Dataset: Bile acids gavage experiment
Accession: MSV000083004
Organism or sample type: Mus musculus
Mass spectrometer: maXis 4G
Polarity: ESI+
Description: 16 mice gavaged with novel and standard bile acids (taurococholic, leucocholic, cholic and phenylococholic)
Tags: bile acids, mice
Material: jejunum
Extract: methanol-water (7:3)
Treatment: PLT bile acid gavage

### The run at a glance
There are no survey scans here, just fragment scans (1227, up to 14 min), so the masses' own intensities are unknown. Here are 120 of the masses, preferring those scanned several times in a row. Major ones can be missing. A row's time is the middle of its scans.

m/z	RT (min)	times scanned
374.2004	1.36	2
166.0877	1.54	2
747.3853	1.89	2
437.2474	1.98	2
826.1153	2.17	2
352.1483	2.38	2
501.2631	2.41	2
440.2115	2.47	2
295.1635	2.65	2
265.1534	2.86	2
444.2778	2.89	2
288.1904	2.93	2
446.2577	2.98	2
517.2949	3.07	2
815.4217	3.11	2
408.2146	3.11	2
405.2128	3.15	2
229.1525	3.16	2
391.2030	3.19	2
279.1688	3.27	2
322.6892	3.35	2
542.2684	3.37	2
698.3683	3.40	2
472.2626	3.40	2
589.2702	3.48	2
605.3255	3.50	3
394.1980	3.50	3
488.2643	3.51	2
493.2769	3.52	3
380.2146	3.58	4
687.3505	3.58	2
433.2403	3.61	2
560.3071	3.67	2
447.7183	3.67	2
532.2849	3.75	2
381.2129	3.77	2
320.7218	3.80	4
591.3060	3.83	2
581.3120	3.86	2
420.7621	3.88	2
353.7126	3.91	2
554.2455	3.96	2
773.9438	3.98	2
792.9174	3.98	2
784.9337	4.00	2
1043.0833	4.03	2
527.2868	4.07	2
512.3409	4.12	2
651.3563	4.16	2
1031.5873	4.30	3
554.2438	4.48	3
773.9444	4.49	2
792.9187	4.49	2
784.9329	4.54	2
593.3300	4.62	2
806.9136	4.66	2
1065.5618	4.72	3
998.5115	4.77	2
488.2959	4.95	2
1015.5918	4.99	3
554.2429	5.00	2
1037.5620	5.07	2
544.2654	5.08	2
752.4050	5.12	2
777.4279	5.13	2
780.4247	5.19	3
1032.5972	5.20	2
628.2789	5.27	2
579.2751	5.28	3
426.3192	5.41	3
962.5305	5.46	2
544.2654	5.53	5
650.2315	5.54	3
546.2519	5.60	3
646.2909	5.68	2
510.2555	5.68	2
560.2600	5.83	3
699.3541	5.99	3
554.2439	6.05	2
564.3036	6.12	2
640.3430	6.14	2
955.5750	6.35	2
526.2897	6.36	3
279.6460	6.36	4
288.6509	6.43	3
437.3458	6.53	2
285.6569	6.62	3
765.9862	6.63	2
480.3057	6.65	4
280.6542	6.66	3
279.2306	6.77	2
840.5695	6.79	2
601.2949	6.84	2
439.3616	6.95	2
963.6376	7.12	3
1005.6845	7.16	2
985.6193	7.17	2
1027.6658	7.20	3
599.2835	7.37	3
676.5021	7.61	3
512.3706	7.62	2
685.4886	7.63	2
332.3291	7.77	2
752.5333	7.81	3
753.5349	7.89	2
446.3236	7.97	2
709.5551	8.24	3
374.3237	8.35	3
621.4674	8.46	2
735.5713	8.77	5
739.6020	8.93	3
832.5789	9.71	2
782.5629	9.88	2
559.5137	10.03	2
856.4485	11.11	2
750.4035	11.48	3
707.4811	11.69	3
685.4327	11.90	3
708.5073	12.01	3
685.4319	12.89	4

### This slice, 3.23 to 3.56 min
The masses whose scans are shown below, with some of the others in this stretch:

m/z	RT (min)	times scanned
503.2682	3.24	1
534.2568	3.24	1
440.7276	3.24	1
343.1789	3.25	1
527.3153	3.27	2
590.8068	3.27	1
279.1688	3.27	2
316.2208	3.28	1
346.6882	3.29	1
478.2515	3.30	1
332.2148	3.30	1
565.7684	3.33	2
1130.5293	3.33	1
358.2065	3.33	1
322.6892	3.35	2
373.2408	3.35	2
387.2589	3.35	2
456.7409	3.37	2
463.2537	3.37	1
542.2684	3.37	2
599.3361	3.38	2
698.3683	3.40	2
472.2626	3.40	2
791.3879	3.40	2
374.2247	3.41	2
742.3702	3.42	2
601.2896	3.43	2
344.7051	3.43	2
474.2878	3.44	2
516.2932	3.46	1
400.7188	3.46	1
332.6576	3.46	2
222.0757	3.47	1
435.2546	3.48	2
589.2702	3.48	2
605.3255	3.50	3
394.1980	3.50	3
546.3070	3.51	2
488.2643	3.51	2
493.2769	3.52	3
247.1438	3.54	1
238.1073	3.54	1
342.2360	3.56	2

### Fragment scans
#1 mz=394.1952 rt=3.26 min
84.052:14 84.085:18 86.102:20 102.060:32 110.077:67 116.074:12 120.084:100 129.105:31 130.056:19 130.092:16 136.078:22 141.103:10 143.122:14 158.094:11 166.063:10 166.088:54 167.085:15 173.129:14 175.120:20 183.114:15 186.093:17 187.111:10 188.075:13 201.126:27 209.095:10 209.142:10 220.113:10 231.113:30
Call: Tentative composition C19H28N3O6+. Some main peaks are unassigned, so the spectrum may be mixed.

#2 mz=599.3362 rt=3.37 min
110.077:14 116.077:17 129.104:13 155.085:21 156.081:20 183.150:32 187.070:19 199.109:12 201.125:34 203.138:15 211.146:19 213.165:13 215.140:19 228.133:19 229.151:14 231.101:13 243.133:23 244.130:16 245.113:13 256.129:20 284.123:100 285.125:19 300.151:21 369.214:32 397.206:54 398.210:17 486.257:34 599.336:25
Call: Ion C27H47N6O9+, likely [M+H]+ of C27H46N6O9; structure open. This scan alone may not settle the call.
Peak formulas, by exact mass: 156.081 C11H10N+ | 183.150 C10H19N2O+ | 187.070 C5H9N5O3+• | 199.109 C9H15N2O3+ | 201.125 C9H17N2O3+ | 211.146 C11H19N2O2+ | 213.165 C16H21+ | 215.140 C10H19N2O3+ | 228.133 C8H16N6O2+• | 244.130 C10H18N3O4+ | 245.113 C10H17N2O5+ | 256.129 C11H18N3O4+ | 397.206 C13H29N6O8+ | 486.257 C21H36N5O8+ | 599.336 precursor

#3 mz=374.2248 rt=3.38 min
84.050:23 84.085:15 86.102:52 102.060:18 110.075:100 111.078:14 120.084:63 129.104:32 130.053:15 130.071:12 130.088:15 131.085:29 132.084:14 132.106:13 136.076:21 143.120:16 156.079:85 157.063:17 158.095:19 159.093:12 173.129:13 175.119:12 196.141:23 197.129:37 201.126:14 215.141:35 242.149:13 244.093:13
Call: Small ions: 136.076 C8H10NO+, 131.085 C10H11+, 129.104 C6H13N2O+. Possible markers: 136.076 (tyrosine immonium).

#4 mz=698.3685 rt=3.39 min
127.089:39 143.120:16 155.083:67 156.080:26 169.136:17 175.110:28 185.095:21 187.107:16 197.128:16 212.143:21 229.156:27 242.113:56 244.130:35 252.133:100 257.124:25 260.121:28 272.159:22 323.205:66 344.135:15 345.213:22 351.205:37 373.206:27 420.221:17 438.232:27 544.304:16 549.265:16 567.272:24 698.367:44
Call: Tentative composition C31H52N7O11+. This scan alone may not settle the call.
Peak formulas, by exact mass: 185.095 C11H11N3+• | 187.107 C8H15N2O3+ | 197.128 C10H17N2O2+ | 212.143 C15H18N+ | 229.156 C11H21N2O3+ | 260.121 C5H18N5O7+ | 272.159 C10H20N6O3+• | 323.205 C11H27N6O5+ | 345.213 C15H29N4O5+ | 351.205 C17H27N4O4+ | 544.304 C29H42N3O7+ | 698.367 precursor

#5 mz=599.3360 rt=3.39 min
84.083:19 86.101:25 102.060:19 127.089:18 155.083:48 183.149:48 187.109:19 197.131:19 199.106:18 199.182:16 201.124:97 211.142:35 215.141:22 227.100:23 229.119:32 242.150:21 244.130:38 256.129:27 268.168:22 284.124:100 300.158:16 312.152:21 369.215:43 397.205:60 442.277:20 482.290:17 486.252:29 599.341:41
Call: Tentative composition C27H47N6O9+. This scan alone may not settle the call.
Peak formulas, by exact mass: 183.149 C10H19N2O+ | 187.109 C8H15N2O3+ | 199.106 C7H13N5O2+• | 199.182 C11H23N2O+ | 201.124 C9H17N2O3+ | 211.142 C9H17N5O+• | 215.141 C13H17N3+• | 227.100 C5H15N4O6+ | 242.150 C11H20N3O3+ | 244.130 C10H18N3O4+ | 256.129 C11H18N3O4+ | 284.124 C12H18N3O5+ | 397.205 C13H29N6O8+ | 442.277 C18H40N3O9+ | 482.290 C24H40N3O7+ | 599.341 precursor

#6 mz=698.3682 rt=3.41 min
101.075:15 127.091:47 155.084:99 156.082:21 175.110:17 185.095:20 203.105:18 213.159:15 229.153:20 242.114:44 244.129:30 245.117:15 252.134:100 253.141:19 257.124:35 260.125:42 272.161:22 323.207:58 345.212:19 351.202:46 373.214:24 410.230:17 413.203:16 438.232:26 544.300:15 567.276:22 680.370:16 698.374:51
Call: Tentative composition C31H52N7O11+. This scan alone may not settle the call.
Peak formulas, by exact mass: 156.082 C11H10N+ | 175.110 C10H13N3+• | 185.095 C11H11N3+• | 203.105 C9H11N6+ | 242.114 C10H16N3O4+ | 244.129 C10H18N3O4+ | 245.117 C15H17O3+ | 272.161 C12H22N3O4+ | 410.230 C20H32N3O6+ | 567.276 C25H39N6O9+ | 698.374 precursor

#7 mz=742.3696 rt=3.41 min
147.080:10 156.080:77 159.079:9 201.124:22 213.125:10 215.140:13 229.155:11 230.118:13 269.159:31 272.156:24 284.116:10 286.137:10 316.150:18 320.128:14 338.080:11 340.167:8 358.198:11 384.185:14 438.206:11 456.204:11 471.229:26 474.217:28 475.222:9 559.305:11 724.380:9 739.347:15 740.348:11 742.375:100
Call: Best formula C40H48FN7O6 as [M+H]+; not identified further.
Peak formulas, by exact mass: 156.080 C6H9FN4+• | 201.124 C9H17N2O3+ | 215.140 C10H19N2O3+ | 229.155 C11H21N2O3+ | 742.375 precursor

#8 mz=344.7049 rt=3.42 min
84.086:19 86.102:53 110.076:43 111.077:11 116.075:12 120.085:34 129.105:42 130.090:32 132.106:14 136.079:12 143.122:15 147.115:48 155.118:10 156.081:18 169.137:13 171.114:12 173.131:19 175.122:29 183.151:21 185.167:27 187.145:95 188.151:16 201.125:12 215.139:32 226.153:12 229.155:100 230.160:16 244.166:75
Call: Unassigned.

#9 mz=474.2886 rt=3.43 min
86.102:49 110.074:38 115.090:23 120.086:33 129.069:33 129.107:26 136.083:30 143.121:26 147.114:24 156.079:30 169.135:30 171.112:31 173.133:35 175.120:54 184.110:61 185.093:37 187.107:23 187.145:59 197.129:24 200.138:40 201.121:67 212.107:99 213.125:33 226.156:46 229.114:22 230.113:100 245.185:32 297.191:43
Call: Small ions: 173.133 C13H17+, 169.135 C9H17N2O+, 129.069 C10H9+.

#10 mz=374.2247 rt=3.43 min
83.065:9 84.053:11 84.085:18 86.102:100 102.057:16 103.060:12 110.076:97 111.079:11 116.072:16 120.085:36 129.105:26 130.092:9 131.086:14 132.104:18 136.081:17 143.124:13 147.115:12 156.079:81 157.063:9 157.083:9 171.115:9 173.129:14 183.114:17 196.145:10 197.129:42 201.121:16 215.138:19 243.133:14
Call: Small ions: 131.086 C10H11+.

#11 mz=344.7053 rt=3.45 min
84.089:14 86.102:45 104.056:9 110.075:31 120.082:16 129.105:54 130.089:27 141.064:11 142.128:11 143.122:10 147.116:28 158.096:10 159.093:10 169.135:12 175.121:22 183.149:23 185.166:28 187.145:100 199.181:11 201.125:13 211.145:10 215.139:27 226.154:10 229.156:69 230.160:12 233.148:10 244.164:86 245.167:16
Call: Small ions: 120.082 C8H10N+. Possible markers: 120.082 (phenylalanine immonium).

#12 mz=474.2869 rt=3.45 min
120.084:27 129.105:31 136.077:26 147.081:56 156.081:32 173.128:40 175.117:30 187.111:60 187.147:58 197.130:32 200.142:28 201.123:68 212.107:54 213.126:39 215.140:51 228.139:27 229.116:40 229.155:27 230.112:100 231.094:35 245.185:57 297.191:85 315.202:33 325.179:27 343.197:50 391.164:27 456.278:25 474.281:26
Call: Small ions: 156.081 C11H10N+, 136.077 C8H10NO+. Possible markers: 136.077 (tyrosine immonium).

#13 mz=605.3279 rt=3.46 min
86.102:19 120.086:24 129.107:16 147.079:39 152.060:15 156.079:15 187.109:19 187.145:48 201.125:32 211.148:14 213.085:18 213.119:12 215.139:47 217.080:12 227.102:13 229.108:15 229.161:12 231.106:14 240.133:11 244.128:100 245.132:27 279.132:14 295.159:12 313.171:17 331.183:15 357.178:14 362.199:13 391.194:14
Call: Ion C29H45N6O8+, likely [M+H]+ of C29H44N6O8; structure open. This scan alone may not settle the call.
Peak formulas, by exact mass: 147.079 C8H9N3+• | 187.145 C9H19N2O2+ | 201.125 C9H17N2O3+ | 211.148 C16H19+ | 213.119 C5H17N4O5+ | 215.139 C10H19N2O3+ | 244.128 C8H16N6O3+• | 279.132 C9H19N4O6+ | 295.159 C19H21NO2+• | 313.171 C22H21N2+ | 357.178 C15H25N4O6+ | 391.194 C14H27N6O7+

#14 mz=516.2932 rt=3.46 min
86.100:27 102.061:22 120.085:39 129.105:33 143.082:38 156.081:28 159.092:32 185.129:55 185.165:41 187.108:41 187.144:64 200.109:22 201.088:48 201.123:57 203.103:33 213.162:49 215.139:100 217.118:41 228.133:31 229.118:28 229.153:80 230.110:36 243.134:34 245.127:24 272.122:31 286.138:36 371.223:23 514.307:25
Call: Small ions: 159.092 C10H11N2+, 156.081 C11H10N+. Possible markers: 159.092 (tryptophan immonium).

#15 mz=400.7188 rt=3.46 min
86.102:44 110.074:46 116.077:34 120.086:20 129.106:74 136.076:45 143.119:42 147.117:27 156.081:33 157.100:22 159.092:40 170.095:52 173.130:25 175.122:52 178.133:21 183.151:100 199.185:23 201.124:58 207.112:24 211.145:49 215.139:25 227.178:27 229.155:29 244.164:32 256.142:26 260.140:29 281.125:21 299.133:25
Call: Small ions: 159.092 C10H11N2+, 156.081 C11H10N+, 147.117 C11H15+, 143.119 C7H15N2O+. Possible markers: 159.092 (tryptophan immonium).

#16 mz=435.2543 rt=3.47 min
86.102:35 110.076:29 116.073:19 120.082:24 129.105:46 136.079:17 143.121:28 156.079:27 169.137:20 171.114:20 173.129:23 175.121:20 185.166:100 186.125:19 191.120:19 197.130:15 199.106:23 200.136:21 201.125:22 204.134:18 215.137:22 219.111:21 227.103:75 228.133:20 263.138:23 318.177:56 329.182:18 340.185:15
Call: Small ions: 120.082 C8H10N+. Possible markers: 120.082 (phenylalanine immonium).

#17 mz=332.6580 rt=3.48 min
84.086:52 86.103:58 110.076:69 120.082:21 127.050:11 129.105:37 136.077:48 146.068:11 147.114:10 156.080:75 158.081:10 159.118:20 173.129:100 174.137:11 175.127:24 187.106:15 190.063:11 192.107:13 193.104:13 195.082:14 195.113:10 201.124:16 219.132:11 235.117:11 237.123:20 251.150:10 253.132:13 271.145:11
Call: Small ions: 127.050 C5H7N2O2+.

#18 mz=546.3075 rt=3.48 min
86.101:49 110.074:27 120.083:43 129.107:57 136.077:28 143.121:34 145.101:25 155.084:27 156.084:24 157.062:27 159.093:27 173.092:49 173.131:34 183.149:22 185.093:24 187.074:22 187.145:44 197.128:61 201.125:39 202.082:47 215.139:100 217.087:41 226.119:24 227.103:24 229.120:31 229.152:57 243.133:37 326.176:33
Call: Small ions: 173.092 C7H13N2O3+, 145.101 C11H13+, 136.077 C8H10NO+. Possible markers: 136.077 (tyrosine immonium).

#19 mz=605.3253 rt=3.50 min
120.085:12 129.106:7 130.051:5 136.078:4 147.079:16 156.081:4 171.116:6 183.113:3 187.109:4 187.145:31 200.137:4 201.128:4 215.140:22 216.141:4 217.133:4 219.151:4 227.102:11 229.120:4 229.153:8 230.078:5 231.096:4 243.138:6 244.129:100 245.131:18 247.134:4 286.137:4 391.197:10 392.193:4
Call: Ion C29H45N6O8+, likely [M+H]+ of C29H44N6O8; structure open.
Peak formulas, by exact mass: 130.051 C5H8NO3+ | 147.079 C8H9N3+• | 156.081 C11H10N+ | 187.145 C9H19N2O2+ | 201.128 C14H17O+ | 215.140 C10H19N2O3+ | 219.151 C13H19N2O+ | 230.078 C8H12N3O5+ | 243.138 C16H19O2+ | 391.197 C19H27N4O5+ | 392.193 C18H26N5O5+

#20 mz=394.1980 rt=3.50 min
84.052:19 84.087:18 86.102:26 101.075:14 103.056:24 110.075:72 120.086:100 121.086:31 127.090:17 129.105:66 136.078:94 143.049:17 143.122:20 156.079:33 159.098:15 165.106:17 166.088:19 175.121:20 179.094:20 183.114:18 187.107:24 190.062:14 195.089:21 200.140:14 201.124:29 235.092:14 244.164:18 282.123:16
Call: Small ions: 121.086 C5H13O3+.

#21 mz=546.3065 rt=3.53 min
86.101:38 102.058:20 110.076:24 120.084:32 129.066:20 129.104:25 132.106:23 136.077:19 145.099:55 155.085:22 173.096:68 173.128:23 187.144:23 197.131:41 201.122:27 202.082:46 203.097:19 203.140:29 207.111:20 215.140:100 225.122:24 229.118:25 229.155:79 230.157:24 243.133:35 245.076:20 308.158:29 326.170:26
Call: Tentative composition C30H44NO8+. The call may need more than this one scan. Some main peaks are unassigned, so the spectrum may be mixed.

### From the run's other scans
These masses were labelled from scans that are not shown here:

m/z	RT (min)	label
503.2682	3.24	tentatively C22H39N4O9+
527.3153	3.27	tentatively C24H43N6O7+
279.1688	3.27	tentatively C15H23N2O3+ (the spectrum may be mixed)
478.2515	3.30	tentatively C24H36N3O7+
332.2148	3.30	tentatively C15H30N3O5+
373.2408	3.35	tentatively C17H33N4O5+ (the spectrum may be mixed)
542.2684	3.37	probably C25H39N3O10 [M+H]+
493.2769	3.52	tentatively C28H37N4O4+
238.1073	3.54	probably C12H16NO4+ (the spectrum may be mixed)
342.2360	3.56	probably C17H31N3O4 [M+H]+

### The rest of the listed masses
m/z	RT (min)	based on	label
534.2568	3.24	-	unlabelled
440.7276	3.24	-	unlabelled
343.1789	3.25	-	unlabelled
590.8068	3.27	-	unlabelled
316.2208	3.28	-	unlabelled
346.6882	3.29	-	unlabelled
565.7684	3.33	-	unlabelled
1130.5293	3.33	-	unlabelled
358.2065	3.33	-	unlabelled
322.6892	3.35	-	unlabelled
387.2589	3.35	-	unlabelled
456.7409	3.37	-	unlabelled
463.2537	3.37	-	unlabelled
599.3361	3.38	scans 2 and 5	probably C27H46N6O9 [M+H]+
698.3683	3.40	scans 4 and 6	tentatively C31H52N7O11+
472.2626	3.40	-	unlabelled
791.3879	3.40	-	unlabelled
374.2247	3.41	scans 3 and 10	unlabelled
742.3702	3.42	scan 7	probably C40H48FN7O6 [M+H]+
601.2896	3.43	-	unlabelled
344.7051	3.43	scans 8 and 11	unlabelled
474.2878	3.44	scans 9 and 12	unlabelled
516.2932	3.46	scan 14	unlabelled
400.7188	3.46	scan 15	unlabelled
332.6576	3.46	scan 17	unlabelled
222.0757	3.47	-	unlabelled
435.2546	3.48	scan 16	unlabelled
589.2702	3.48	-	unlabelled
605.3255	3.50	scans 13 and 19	probably C29H44N6O8 [M+H]+
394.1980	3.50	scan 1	tentatively C19H28N3O6+ (the spectrum may be mixed)
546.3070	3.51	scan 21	tentatively C30H44NO8+ (the spectrum may be mixed)
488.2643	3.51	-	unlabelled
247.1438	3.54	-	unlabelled